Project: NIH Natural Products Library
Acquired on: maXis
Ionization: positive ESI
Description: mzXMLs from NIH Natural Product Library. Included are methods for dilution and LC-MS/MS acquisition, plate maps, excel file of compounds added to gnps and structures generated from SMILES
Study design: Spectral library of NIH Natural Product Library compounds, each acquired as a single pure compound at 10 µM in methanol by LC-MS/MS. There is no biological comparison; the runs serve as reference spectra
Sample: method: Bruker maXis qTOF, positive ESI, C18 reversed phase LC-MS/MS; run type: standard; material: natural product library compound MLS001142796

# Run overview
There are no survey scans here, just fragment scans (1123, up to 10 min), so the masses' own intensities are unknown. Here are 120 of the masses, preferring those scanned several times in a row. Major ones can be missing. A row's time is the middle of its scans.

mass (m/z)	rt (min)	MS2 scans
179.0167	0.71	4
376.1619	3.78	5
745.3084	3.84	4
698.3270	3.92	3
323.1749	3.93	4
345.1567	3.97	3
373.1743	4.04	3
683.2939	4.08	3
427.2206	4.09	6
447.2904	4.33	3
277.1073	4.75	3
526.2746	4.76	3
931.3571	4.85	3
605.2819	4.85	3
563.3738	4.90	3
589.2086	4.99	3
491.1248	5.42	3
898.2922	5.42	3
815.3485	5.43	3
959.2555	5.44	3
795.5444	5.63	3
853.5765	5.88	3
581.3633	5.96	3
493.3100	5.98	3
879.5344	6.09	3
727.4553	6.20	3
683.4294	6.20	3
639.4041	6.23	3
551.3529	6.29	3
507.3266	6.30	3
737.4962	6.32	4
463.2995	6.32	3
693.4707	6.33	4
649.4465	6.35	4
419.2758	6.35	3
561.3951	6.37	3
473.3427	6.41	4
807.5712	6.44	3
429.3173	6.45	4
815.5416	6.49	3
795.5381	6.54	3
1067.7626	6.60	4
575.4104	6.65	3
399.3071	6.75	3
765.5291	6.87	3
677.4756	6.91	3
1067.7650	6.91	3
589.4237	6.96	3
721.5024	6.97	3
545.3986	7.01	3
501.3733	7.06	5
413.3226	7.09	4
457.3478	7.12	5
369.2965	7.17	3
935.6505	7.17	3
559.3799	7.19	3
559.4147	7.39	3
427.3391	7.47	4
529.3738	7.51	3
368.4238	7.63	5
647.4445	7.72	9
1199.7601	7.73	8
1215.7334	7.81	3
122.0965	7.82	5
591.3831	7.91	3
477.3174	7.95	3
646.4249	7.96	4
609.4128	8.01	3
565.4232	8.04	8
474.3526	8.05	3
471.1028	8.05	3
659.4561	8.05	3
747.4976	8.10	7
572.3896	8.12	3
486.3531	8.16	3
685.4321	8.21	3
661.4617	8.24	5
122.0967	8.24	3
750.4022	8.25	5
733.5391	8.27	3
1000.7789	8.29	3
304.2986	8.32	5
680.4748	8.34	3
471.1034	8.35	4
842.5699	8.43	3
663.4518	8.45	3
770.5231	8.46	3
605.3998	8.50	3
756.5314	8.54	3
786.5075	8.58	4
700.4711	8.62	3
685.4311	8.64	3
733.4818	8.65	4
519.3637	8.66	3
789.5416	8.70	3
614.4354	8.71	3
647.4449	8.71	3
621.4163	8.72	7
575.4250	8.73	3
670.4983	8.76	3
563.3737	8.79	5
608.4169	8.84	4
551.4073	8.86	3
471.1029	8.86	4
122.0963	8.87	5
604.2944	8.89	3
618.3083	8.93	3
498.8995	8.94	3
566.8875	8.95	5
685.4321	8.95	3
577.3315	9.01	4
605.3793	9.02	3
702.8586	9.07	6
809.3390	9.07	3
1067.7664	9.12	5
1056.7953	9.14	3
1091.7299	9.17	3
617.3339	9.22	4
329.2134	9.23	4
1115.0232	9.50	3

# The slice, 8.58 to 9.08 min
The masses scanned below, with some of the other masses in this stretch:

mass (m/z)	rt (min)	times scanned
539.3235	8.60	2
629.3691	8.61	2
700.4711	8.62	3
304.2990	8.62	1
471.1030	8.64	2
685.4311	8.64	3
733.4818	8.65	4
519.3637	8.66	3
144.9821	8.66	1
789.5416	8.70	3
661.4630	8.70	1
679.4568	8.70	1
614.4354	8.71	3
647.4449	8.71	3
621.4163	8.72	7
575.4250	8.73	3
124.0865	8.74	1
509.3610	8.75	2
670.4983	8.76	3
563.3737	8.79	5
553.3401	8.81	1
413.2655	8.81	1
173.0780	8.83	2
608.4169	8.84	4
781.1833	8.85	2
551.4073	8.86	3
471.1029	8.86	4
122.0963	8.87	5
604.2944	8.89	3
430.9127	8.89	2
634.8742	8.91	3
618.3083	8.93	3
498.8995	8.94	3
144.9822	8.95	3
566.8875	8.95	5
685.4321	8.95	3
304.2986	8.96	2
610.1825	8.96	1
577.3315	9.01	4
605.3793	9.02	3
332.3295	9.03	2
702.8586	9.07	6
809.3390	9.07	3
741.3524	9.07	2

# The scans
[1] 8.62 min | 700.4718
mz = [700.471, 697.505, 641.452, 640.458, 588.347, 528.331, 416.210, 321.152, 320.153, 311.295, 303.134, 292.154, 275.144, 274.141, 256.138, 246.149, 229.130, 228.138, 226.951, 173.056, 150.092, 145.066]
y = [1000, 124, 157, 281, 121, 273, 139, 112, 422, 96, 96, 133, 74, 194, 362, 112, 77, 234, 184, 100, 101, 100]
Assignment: Mass differences fit C2H4O2 to 640.458.

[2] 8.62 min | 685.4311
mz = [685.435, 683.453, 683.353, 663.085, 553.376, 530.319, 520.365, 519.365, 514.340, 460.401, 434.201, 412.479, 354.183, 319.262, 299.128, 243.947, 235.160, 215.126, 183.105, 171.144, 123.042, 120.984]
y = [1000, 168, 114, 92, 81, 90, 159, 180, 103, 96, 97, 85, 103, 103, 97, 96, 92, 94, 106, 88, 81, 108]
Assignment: Ion formula probably C42H63NaO4P+. This ion alone may not settle the call.

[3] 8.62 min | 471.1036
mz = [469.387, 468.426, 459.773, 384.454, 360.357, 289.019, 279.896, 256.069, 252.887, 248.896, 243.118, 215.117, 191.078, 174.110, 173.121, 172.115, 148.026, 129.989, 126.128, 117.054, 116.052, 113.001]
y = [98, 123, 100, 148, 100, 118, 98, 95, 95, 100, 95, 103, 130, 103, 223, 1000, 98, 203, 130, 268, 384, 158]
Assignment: Ranked ion formulas (unconfirmed): C14H25N4O10P2+, score 0.18. Fragments with one fitting formula: 126.128 C8H16N+, 117.054 C5H9O3+.

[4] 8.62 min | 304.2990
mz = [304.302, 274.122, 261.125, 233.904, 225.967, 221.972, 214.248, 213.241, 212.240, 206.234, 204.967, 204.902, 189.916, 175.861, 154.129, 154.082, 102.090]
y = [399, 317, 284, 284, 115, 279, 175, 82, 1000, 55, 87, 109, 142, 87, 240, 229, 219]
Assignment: Ion formula probably C21H38N+. Some main peaks are unassigned, so the spectrum may be mixed.

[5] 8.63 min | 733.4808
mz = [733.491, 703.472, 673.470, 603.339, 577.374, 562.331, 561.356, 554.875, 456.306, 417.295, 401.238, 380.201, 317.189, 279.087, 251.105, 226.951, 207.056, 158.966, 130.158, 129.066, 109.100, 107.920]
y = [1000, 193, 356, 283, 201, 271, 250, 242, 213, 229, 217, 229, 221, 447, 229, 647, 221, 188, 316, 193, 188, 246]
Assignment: Mass differences fit CH2O to 703.472. Fragments with one fitting formula: 130.158 C8H20N+.

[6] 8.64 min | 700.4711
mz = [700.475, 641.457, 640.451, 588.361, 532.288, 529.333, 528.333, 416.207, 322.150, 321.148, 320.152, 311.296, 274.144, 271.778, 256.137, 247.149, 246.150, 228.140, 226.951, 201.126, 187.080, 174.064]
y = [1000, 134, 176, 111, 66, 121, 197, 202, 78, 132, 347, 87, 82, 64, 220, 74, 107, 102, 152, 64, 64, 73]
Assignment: Mass differences fit C2H4O2 to 640.451.

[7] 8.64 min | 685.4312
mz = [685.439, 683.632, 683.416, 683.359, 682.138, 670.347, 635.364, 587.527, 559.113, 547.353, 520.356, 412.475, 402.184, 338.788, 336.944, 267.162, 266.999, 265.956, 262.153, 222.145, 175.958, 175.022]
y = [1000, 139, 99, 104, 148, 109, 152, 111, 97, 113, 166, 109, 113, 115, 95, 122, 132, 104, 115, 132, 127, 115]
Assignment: The ion is C42H63NaO4P+. This ion alone may not settle the call.

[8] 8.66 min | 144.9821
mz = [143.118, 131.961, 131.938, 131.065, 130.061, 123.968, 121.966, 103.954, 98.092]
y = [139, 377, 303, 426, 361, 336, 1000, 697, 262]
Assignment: Likely iron adduct ion: FeC3H7NO2+. A better scan would help confirm this.

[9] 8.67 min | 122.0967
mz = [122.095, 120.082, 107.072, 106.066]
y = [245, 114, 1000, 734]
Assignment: Tentatively N,N-Dimethylaniline, CN(C)c1ccccc1 (C8H11N, [M+H]+). Likely class: Pyridines and derivatives.
Peaks:
- m/z 106.066 C7H8N+ (CH4 lost)
- m/z 122.095 C8H12N+ precursor
Chance of each structure for C8H11N [M+H]+:
- N,N-Dimethylaniline, CN(C)c1ccccc1 (0.59)
- 2,4,6-Trimethylpyridine, Cc1cc(C)nc(C)c1 (0.05)
- not listed (0.36)

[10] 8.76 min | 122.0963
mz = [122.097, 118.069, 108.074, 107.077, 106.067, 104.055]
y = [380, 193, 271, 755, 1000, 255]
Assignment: The ion is C8H12N+. A better scan would help confirm this.

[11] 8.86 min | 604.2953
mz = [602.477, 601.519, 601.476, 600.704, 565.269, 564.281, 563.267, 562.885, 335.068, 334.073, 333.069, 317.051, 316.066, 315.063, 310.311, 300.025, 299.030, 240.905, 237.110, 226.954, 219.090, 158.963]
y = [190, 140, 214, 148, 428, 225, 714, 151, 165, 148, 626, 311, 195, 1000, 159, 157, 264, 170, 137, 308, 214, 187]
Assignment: Ranked ion formulas (unconfirmed): C28H46NO13+, score 0.11.

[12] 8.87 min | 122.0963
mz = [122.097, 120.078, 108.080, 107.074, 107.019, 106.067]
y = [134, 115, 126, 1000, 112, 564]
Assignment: Tentatively N,N-Dimethylaniline, CN(C)c1ccccc1 (C8H11N, [M+H]+). Likely class: Pyridines and derivatives.
Peaks:
- m/z 106.067 C7H8N+ (CH4 lost)
- m/z 108.080 C7H10N+ (CH2 lost)
- m/z 122.097 C8H12N+ precursor
Chance of each structure for C8H11N [M+H]+:
- N,N-Dimethylaniline, CN(C)c1ccccc1 (0.59)
- 2,4,6-Trimethylpyridine, Cc1cc(C)nc(C)c1 (0.05)
- not listed (0.36)

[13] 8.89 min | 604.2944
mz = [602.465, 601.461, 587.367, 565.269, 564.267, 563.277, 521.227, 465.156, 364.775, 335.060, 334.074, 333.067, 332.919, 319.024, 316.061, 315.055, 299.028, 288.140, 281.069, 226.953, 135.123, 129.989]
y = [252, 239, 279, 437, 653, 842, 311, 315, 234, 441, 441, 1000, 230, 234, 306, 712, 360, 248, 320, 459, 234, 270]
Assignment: Ranked ion formulas (unconfirmed): C28H46NO13+, score 0.25.

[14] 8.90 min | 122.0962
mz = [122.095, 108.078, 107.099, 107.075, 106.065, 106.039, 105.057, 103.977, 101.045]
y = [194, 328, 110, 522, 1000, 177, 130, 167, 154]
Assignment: C8H12N+; most likely C8H11N as [M+H]+. No structure assigned.
Peaks:
- m/z 106.065 C7H8N+ (CH4 lost)
- m/z 122.095 C8H12N+ precursor
Chance of each structure for C8H11N [M+H]+:
- N,N-Dimethylaniline, CN(C)c1ccccc1 (0.21)
- 5-Ethyl-2-methylpyridine, CCc1ccc(C)nc1 (0.04)
- not listed (0.75)

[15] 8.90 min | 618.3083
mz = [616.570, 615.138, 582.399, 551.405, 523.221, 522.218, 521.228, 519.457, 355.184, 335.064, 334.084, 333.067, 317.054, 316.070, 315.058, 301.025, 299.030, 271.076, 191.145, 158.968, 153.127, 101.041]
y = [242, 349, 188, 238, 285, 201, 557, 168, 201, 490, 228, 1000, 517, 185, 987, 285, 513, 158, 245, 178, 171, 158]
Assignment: Ranked ion formulas (unconfirmed): C29H48NO13+, score 0.09.

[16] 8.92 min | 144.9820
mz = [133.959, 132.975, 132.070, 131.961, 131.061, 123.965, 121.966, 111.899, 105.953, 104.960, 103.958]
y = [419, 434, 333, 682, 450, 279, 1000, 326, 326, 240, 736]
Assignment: Likely inorganic or metal-containing ion. A better scan would help confirm this.

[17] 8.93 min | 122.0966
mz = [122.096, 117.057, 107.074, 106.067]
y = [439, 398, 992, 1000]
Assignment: C8H12N+; most likely C8H11N as [M+H]+. No structure assigned.
Peaks:
- m/z 106.067 C7H8N+ (CH4 lost)
- m/z 122.096 C8H12N+ precursor
Chance of each structure for C8H11N [M+H]+:
- N,N-Dimethylaniline, CN(C)c1ccccc1 (0.49)
- N,2-dimethylaniline, CNc1ccccc1C (0.04)
- not listed (0.47)

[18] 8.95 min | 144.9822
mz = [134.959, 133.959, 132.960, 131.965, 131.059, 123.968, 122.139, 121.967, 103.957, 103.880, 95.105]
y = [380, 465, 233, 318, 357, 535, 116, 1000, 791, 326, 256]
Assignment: Likely inorganic or metal-containing ion.

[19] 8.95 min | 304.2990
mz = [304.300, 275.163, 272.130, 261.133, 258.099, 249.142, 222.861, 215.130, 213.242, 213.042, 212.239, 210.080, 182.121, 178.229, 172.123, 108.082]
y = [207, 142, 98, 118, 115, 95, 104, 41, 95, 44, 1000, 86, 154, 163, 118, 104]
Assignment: The ion is C21H38N+. Likely class: Benzene and substituted derivatives.
Peaks:
- m/z 108.082 C7H10N+ (C14H28 lost)
- m/z 212.239 C14H30N+ (C7H8 lost)
- m/z 304.300 C21H38N+ precursor

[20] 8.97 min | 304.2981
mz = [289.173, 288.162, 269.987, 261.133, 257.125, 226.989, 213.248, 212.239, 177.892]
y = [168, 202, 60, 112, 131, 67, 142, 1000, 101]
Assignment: Ion formula probably C21H38N+. Likely class: Benzene and substituted derivatives.
Peaks:
- m/z 212.239 C14H30N+ (C7H8 lost)

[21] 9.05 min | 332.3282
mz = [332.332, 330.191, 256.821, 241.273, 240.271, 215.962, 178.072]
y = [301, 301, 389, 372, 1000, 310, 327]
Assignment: [M]+ of C23H42N; a weak lead is Benzyl-dimethyl-tetradecylammonium, CCCCCCCCCCCCCC[N+](C)(C)Cc1ccccc1 or something close to it.

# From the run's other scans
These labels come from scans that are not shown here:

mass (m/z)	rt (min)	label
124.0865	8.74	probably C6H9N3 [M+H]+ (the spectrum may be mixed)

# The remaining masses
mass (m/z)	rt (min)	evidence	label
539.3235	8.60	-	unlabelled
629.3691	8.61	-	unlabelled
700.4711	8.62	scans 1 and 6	unlabelled
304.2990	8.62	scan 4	tentatively C21H38N+ (the spectrum may be mixed)
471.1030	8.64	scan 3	unlabelled
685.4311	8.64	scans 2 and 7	tentatively C42H63NaO4P+
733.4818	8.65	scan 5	unlabelled
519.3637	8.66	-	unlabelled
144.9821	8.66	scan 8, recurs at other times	probably an iron adduct ion (perhaps background, or a peak's tail)
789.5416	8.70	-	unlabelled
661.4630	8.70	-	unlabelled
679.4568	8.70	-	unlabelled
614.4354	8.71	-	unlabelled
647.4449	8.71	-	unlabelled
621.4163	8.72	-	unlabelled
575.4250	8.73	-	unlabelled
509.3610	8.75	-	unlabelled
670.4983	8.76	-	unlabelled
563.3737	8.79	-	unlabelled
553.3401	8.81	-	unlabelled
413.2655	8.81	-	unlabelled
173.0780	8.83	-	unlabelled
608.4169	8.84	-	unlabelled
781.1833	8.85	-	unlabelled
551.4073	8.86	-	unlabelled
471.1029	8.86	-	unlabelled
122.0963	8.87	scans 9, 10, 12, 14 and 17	tentatively N,N-Dimethylaniline, C8H11N [M+H]+, usually a lab contaminant
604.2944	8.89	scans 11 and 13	unlabelled
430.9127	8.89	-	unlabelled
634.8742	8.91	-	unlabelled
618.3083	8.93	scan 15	unlabelled
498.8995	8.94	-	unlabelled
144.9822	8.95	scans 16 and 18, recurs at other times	probably an inorganic or metal-containing ion (perhaps background, or a peak's tail)
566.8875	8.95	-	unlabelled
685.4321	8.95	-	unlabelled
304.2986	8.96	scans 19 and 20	C21H38N+
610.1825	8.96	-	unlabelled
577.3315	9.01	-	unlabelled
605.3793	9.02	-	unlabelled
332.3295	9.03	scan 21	tentatively Benzyl-dimethyl-tetradecylammonium or an isomer, C23H42N [M]+, usually a lab contaminant
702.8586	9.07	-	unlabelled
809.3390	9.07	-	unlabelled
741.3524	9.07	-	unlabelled